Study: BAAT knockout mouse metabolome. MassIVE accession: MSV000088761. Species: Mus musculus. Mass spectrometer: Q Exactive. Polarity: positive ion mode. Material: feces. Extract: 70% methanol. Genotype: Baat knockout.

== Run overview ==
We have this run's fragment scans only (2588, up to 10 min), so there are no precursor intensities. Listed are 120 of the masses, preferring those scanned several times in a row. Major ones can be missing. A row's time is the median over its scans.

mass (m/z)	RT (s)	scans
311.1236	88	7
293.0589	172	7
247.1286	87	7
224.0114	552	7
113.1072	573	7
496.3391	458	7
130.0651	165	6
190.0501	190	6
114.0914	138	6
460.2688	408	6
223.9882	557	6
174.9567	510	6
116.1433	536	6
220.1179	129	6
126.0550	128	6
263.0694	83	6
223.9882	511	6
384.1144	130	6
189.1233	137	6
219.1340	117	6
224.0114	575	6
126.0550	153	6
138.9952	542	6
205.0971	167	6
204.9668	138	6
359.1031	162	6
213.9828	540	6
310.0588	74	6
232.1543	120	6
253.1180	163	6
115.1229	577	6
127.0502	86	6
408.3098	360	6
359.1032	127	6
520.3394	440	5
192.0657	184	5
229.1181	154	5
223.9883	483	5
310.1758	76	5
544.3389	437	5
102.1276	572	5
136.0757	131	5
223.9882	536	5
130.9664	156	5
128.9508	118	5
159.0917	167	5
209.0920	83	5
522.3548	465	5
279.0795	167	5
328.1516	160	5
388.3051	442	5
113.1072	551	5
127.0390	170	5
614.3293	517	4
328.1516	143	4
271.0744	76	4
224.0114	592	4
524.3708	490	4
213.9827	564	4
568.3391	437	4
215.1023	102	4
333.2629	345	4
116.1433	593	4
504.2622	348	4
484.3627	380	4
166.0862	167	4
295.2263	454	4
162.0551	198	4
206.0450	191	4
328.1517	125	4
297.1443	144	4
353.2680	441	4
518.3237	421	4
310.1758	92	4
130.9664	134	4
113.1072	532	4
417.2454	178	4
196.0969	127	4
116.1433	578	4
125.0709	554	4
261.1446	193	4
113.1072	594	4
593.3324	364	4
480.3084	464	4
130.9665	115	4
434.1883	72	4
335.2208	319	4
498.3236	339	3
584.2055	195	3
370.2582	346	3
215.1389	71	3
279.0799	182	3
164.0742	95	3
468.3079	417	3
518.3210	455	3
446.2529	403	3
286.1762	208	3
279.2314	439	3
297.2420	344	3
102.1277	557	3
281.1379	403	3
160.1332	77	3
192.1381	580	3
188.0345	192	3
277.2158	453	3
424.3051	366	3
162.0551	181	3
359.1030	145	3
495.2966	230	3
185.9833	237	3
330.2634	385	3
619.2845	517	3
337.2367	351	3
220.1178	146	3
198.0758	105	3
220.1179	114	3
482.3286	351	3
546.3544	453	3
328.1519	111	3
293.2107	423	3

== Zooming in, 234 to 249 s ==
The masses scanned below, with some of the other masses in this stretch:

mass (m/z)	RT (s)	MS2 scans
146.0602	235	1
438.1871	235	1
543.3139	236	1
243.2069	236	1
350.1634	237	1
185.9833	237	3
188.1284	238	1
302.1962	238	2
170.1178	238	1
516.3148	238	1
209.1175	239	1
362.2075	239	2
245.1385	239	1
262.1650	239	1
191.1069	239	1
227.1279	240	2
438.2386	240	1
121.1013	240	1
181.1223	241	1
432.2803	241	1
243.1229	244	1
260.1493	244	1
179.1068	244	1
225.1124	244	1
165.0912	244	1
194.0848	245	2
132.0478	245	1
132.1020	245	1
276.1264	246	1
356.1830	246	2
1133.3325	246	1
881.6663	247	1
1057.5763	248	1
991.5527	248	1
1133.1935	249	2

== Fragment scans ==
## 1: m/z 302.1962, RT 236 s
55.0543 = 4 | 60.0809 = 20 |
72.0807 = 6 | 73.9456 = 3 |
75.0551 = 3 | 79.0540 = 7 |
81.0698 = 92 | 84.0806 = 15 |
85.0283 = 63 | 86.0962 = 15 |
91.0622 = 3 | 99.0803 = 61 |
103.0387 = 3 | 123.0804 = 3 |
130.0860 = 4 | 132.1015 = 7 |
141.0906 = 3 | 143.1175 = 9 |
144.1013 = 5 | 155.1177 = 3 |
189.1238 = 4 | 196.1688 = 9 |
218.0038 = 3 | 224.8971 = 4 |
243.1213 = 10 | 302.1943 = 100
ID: [M+H]+ of CAR 8:1;O, C15H27NO5 (rule-based lipid annotation).
Annotated peaks: 302.1943 = C15H28NO5+ (precursor); 196.1688 = C12H22NO+; 144.1013 = C7H14NO2+; 132.1015 = C6H14NO2+; 130.0860 = C6H12NO2+; 99.0803 = C6H11O+; 86.0962 = C5H12N+; 85.0283 = C4H5O2+; 84.0806 = C5H10N+; 81.0698 = C6H9+; 79.0540 = C6H7+; 72.0807 = C4H10N+; 60.0809 = C3H10N+; 55.0543 = C4H7+

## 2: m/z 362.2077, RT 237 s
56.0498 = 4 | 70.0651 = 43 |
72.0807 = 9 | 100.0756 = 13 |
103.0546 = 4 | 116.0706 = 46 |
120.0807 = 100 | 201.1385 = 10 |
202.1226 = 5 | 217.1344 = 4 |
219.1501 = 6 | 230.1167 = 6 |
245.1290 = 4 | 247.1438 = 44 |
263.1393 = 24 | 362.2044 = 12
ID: Likely formula C19H27N3O4 ([M+H]+, ion C19H28N3O4+). Confidence 1.00. Class: Carboxylic acids and derivatives.
Structure candidates for C19H27N3O4 [M+H]+, most likely first: NCCCCC(=O)NC(Cc1ccccc1)C(=O)N1CCCC1C(=O)O (in silico) 0.17; Val-Phe-Pro, CC(C)C(N)C(=O)NC(Cc1ccccc1)C(=O)N1CCCC1C(=O)O 0.04; not listed 0.79
Annotated peaks: 362.2044 = C19H28N3O4+ (precursor); 263.1393 = C14H19N2O3+; 247.1438 = C14H19N2O2+; 245.1290 = C14H17N2O2+; 230.1167 = C14H16NO2+; 202.1226 = C13H16NO+; 201.1385 = C13H17N2+; 120.0807 = C8H10N+; 116.0706 = C5H10NO2+; 100.0756 = C5H10NO+; 72.0807 = C4H10N+; 70.0651 = C4H8N+; 56.0498 = C3H6N+

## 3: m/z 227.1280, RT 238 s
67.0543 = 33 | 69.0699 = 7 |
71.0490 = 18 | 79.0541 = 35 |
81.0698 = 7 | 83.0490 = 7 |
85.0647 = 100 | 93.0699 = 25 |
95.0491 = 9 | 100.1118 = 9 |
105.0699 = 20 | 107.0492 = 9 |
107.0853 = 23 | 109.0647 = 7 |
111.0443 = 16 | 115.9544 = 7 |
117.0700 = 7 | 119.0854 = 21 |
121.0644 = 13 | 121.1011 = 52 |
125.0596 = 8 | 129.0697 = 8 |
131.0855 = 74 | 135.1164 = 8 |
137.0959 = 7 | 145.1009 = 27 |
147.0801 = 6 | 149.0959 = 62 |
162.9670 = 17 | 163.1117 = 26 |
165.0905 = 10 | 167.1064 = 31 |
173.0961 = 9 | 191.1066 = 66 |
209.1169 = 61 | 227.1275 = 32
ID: The ion is C12H19O4+. Confidence 1.00.
Annotated peaks: 227.1275 = C12H19O4+ (precursor); 209.1169 = C12H17O3+; 191.1066 = C12H15O2+; 173.0961 = C12H13O+; 167.1064 = C10H15O2+; 165.0905 = C10H13O2+; 163.1117 = C11H15O+; 149.0959 = C10H13O+; 147.0801 = C10H11O+; 145.1009 = C11H13+; 137.0959 = C9H13O+; 135.1164 = C10H15+; 131.0855 = C10H11+; 129.0697 = C10H9+; 125.0596 = C7H9O2+; 121.1011 = C9H13+; 121.0644 = C8H9O+; 119.0854 = C9H11+; 117.0700 = C9H9+; 111.0443 = C6H7O2+; 109.0647 = C7H9O+; 107.0853 = C8H11+; 107.0492 = C7H7O+; 105.0699 = C8H9+; 95.0491 = C6H7O+; 93.0699 = C7H9+; 85.0647 = C5H9O+; 83.0490 = C5H7O+; 81.0698 = C6H9+; 79.0541 = C6H7+; 71.0490 = C4H7O+; 69.0699 = C5H9+; 67.0543 = C5H7+

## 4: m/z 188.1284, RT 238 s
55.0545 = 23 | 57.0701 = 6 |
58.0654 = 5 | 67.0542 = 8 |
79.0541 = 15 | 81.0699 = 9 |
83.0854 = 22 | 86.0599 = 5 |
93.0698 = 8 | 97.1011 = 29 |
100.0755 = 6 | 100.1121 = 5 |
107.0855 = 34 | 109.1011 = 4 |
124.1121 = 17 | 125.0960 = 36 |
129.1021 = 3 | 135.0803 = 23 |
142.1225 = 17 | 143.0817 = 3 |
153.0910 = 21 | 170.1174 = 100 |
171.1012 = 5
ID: [M+H]+ of C9H17NO3; best candidate, uncertain: 9-amino-9-oxononanoic acid, NC(=O)CCCCCCCC(=O)O. Confidence 0.52. Class: Fatty Acyls.
Structure candidates for C9H17NO3 [M+H]+, most likely first: 9-amino-9-oxononanoic acid, NC(=O)CCCCCCCC(=O)O 0.52; 8-amino-7-oxononanoic acid, CC(N)C(=O)CCCCCC(=O)O 0.07; 8-amino-2-methyl-8-oxooctanoic acid, CC(CCCCCC(N)=O)C(=O)O 0.05; not listed 0.36
Annotated peaks: 171.1012 = C9H15O3+; 170.1174 = C9H16NO2+; 153.0910 = C9H13O2+; 142.1225 = C8H16NO+; 135.0803 = C9H11O+; 125.0960 = C8H13O+; 124.1121 = C8H14N+; 107.0855 = C8H11+; 100.1121 = C6H14N+; 100.0755 = C5H10NO+; 97.1011 = C7H13+; 93.0698 = C7H9+; 86.0599 = C4H8NO+; 83.0854 = C6H11+; 81.0699 = C6H9+; 79.0541 = C6H7+; 67.0542 = C5H7+; 58.0654 = C3H8N+; 57.0701 = C4H9+; 55.0545 = C4H7+

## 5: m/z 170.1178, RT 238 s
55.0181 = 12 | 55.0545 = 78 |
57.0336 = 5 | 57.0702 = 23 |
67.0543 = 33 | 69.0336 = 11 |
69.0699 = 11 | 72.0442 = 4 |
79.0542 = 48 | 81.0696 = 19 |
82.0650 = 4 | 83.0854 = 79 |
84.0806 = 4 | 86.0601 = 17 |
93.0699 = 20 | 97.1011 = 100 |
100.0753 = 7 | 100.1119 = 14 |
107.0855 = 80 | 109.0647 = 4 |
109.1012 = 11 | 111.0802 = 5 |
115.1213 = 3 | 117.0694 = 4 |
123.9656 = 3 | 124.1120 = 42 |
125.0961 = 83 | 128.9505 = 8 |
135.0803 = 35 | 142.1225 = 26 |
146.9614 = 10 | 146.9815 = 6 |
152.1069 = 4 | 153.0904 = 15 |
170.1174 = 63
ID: Elutes with scan 4, and together they fit one molecule, C9H17NO3, as [M+H]+ there and [M+H-H2O]+ here. The ion is then C9H16NO2+.
Annotated peaks: 170.1174 = C9H16NO2+ (precursor); 135.0803 = C9H11O+; 125.0961 = C8H13O+; 124.1120 = C8H14N+; 111.0802 = C7H11O+; 107.0855 = C8H11+; 100.1119 = C6H14N+; 97.1011 = C7H13+; 93.0699 = C7H9+; 86.0601 = C4H8NO+; 83.0854 = C6H11+; 82.0650 = C5H8N+; 81.0696 = C6H9+; 79.0542 = C6H7+; 72.0442 = C3H6NO+; 69.0699 = C5H9+; 69.0336 = C4H5O+; 67.0543 = C5H7+; 57.0336 = C3H5O+; 55.0545 = C4H7+; 55.0181 = C3H3O+

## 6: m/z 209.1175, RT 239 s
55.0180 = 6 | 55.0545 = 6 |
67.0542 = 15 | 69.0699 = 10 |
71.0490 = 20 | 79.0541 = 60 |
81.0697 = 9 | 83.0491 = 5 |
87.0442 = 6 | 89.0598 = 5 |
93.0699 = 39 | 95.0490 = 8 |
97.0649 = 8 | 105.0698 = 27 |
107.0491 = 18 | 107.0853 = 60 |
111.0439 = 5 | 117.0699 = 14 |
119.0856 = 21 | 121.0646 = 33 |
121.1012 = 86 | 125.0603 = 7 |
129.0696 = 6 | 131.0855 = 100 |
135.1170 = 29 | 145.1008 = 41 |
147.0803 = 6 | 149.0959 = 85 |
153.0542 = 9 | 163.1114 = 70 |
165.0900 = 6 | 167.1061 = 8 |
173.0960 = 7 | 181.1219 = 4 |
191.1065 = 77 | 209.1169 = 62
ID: The ion is C12H17O3+. Confidence 1.00.
Annotated peaks: 209.1169 = C12H17O3+ (precursor); 191.1065 = C12H15O2+; 181.1219 = C11H17O2+; 173.0960 = C12H13O+; 167.1061 = C10H15O2+; 165.0900 = C10H13O2+; 163.1114 = C11H15O+; 153.0542 = C8H9O3+; 149.0959 = C10H13O+; 147.0803 = C10H11O+; 145.1008 = C11H13+; 135.1170 = C10H15+; 131.0855 = C10H11+; 129.0696 = C10H9+; 125.0603 = C7H9O2+; 121.1012 = C9H13+; 121.0646 = C8H9O+; 119.0856 = C9H11+; 117.0699 = C9H9+; 111.0439 = C6H7O2+; 107.0853 = C8H11+; 107.0491 = C7H7O+; 105.0698 = C8H9+; 97.0649 = C6H9O+; 95.0490 = C6H7O+; 93.0699 = C7H9+; 87.0442 = C4H7O2+; 83.0491 = C5H7O+; 81.0697 = C6H9+; 79.0541 = C6H7+; 71.0490 = C4H7O+; 69.0699 = C5H9+; 67.0542 = C5H7+; 55.0545 = C4H7+; 55.0180 = C3H3O+

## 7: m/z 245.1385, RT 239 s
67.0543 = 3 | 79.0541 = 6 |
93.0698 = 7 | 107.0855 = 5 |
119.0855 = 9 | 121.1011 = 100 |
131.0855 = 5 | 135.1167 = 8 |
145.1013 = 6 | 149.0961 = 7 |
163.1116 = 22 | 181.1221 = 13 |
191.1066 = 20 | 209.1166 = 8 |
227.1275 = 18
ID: Likely formula C12H20O5 ([M+H]+, ion C12H21O5+). Confidence 0.98.
Annotated peaks: 227.1275 = C12H19O4+; 209.1166 = C12H17O3+; 191.1066 = C12H15O2+; 181.1221 = C11H17O2+; 163.1116 = C11H15O+; 149.0961 = C10H13O+; 145.1013 = C11H13+; 135.1167 = C10H15+; 131.0855 = C10H11+; 121.1011 = C9H13+; 119.0855 = C9H11+; 107.0855 = C8H11+; 93.0698 = C7H9+; 79.0541 = C6H7+

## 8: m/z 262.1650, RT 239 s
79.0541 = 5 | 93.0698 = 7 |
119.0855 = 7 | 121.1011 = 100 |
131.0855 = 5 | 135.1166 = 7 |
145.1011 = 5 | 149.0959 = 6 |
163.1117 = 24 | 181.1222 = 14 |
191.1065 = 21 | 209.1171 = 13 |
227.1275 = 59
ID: Appears at about the same time as scan 7, and the two masses fit one molecule, C12H20O5, as [M+H]+ there and [M+NH4]+ here. The ion is then C12H24NO5+.
Annotated peaks: 227.1275 = C12H19O4+; 209.1171 = C12H17O3+; 191.1065 = C12H15O2+; 181.1222 = C11H17O2+; 163.1117 = C11H15O+; 149.0959 = C10H13O+; 145.1011 = C11H13+; 135.1166 = C10H15+; 131.0855 = C10H11+; 121.1011 = C9H13+; 119.0855 = C9H11+; 93.0698 = C7H9+; 79.0541 = C6H7+

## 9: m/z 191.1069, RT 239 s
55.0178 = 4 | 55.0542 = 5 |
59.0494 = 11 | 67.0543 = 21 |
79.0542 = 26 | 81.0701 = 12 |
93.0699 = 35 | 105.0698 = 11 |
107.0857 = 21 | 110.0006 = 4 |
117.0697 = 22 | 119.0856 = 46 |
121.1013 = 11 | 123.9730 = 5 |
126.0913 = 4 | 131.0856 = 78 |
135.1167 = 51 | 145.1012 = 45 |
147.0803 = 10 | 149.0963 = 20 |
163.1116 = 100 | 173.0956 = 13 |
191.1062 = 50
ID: The ion is C12H15O2+. Possibly formed in the source. Confidence 1.00.
Annotated peaks: 191.1062 = C12H15O2+ (precursor); 173.0956 = C12H13O+; 163.1116 = C11H15O+; 149.0963 = C10H13O+; 147.0803 = C10H11O+; 145.1012 = C11H13+; 135.1167 = C10H15+; 131.0856 = C10H11+; 121.1013 = C9H13+; 119.0856 = C9H11+; 117.0697 = C9H9+; 107.0857 = C8H11+; 105.0698 = C8H9+; 93.0699 = C7H9+; 81.0701 = C6H9+; 79.0542 = C6H7+; 67.0543 = C5H7+; 59.0494 = C3H7O+; 55.0542 = C4H7+

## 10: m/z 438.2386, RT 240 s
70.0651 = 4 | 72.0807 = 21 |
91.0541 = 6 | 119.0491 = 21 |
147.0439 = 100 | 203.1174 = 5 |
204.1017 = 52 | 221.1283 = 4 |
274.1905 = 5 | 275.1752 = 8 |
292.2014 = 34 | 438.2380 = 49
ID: [M+H]+ of C25H31N3O4. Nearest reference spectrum Dicoumaroyl Spermidine, O=C(C=Cc1ccc(O)cc1)NCCCCNCCCNC(=O)C=Cc1ccc(O)cc1; the fit is partial, so an isomer is as likely.
Annotated peaks: 438.2380 = C25H32N3O4+ (precursor); 292.2014 = C16H26N3O2+; 275.1752 = C16H23N2O2+; 274.1905 = C16H24N3O+; 221.1283 = C12H17N2O2+; 204.1017 = C12H14NO2+; 203.1174 = C12H15N2O+; 147.0439 = C9H7O2+; 119.0491 = C8H7O+; 72.0807 = C4H10N+

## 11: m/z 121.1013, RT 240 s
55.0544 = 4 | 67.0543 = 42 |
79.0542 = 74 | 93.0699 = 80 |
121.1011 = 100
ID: The ion is C9H13+. Confidence 0.98.
Annotated peaks: 121.1011 = C9H13+ (precursor); 93.0699 = C7H9+; 79.0542 = C6H7+; 67.0543 = C5H7+; 55.0544 = C4H7+

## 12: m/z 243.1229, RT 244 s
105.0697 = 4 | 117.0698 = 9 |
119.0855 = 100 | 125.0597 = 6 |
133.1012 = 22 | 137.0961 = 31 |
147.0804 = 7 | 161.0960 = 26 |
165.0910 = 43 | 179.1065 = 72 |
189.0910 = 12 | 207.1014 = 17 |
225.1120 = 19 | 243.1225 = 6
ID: The ion is C12H19O5+. Confidence 1.00.
Annotated peaks: 243.1225 = C12H19O5+ (precursor); 225.1120 = C12H17O4+; 207.1014 = C12H15O3+; 189.0910 = C12H13O2+; 179.1065 = C11H15O2+; 165.0910 = C10H13O2+; 161.0960 = C11H13O+; 147.0804 = C10H11O+; 137.0961 = C9H13O+; 133.1012 = C10H13+; 125.0597 = C7H9O2+; 119.0855 = C9H11+; 117.0698 = C9H9+; 105.0697 = C8H9+

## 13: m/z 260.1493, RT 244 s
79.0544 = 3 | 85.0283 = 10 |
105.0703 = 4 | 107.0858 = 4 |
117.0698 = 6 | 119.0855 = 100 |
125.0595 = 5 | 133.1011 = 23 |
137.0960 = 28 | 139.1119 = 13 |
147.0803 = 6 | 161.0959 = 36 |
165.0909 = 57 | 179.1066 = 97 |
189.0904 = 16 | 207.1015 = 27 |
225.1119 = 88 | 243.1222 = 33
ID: The ion is C12H22NO5+. Confidence 1.00.
Annotated peaks: 243.1222 = C12H19O5+; 225.1119 = C12H17O4+; 207.1015 = C12H15O3+; 189.0904 = C12H13O2+; 179.1066 = C11H15O2+; 165.0909 = C10H13O2+; 161.0959 = C11H13O+; 147.0803 = C10H11O+; 139.1119 = C9H15O+; 137.0960 = C9H13O+; 133.1011 = C10H13+; 125.0595 = C7H9O2+; 119.0855 = C9H11+; 117.0698 = C9H9+; 105.0703 = C8H9+; 85.0283 = C4H5O2+

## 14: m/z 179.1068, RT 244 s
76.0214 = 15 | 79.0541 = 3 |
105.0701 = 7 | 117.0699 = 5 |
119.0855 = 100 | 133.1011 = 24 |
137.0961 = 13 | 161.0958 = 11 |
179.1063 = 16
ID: The ion is C11H15O2+. Confidence 1.00.
Annotated peaks: 179.1063 = C11H15O2+ (precursor); 161.0958 = C11H13O+; 137.0961 = C9H13O+; 133.1011 = C10H13+; 119.0855 = C9H11+; 117.0699 = C9H9+; 105.0701 = C8H9+

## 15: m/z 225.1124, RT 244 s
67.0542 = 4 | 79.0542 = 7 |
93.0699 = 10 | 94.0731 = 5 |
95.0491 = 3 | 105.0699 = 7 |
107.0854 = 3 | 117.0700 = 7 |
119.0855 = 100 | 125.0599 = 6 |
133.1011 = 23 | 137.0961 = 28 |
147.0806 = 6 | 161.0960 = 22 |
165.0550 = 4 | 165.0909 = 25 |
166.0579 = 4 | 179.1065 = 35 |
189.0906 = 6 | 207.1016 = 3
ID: The ion is C12H17O4+. Confidence 1.00.
Annotated peaks: 189.0906 = C12H13O2+; 179.1065 = C11H15O2+; 165.0909 = C10H13O2+; 161.0960 = C11H13O+; 147.0806 = C10H11O+; 137.0961 = C9H13O+; 133.1011 = C10H13+; 125.0599 = C7H9O2+; 119.0855 = C9H11+; 117.0700 = C9H9+; 105.0699 = C8H9+; 93.0699 = C7H9+; 79.0542 = C6H7+; 67.0542 = C5H7+

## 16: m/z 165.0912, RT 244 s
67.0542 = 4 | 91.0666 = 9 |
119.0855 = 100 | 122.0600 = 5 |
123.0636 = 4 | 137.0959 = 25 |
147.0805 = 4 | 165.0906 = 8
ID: The ion is C10H13O2+. Confidence 1.00.
Annotated peaks: 165.0906 = C10H13O2+ (precursor); 147.0805 = C10H11O+; 137.0959 = C9H13O+; 119.0855 = C9H11+

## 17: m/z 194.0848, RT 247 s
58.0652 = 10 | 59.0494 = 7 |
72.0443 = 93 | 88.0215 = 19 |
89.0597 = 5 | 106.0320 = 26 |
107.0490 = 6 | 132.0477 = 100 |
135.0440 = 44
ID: Likely formula C7H15NO3S ([M+H]+, ion C7H16NO3S+). Confidence 0.94.
Structure candidates for C7H15NO3S [M+H]+, most likely first: CN(C)C(=S)OCCOCCO (in silico) 0.10; CC(OCCO)SC(=O)N(C)C (in silico) 0.03; not listed 0.87
Annotated peaks: 132.0477 = C5H10NOS+; 107.0490 = C7H7O+; 106.0320 = C3H8NOS+; 89.0597 = C4H9O2+; 88.0215 = C3H6NS+; 72.0443 = C3H6NO+; 59.0494 = C3H7O+; 58.0652 = C3H8N+

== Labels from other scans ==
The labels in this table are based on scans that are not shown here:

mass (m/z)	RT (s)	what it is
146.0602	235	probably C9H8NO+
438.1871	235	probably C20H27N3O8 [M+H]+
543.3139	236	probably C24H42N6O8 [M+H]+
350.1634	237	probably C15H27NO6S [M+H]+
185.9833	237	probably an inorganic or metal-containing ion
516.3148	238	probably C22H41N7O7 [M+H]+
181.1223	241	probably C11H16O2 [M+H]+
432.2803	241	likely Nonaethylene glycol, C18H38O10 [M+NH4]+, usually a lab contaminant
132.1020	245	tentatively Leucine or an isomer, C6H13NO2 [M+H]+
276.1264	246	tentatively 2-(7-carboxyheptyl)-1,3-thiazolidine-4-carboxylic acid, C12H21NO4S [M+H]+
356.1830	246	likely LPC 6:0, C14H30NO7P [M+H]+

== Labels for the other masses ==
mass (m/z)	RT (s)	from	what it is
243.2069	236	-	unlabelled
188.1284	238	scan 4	tentatively 9-amino-9-oxononanoic acid, C9H17NO3 [M+H]+
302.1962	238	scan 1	CAR 8:1;O, C15H27NO5 [M+H]+
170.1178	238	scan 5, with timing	probably [M+H-H2O]+ of the molecule that gives 188.1284 (tentatively 9-amino-9-oxononanoic acid)
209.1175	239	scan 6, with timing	probably [M+H-2H2O]+ of the molecule that gives 245.1385 (C12H20O5)
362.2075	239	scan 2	probably C19H27N3O4 [M+H]+
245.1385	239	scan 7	probably C12H20O5 [M+H]+
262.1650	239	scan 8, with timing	probably [M+NH4]+ of the molecule that gives 245.1385 (C12H20O5)
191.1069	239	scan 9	C12H15O2+
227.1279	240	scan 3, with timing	probably [M+H-H2O]+ of the molecule that gives 245.1385 (C12H20O5)
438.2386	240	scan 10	tentatively Dicoumaroyl Spermidine or an isomer, C25H31N3O4 [M+H]+
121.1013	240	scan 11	C9H13+
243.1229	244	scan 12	C12H19O5+
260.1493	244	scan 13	C12H22NO5+
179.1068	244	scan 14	C11H15O2+
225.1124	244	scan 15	C12H17O4+
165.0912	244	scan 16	C10H13O2+
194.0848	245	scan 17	probably C7H15NO3S [M+H]+
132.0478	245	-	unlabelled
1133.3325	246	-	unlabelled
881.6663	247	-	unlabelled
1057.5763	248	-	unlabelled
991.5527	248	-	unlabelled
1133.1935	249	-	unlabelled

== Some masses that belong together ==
- At 238 s, 2 masses probably come from one molecule, tentatively 9-amino-9-oxononanoic acid (C9H17NO3): 188.1284 [M+H]+ and 170.1178 [M+H-H2O]+.
- At 239 s, 4 masses probably come from one molecule, C12H20O5: 245.1385 [M+H]+, 262.1650 [M+NH4]+, 227.1279 [M+H-H2O]+ and 209.1175 [M+H-2H2O]+.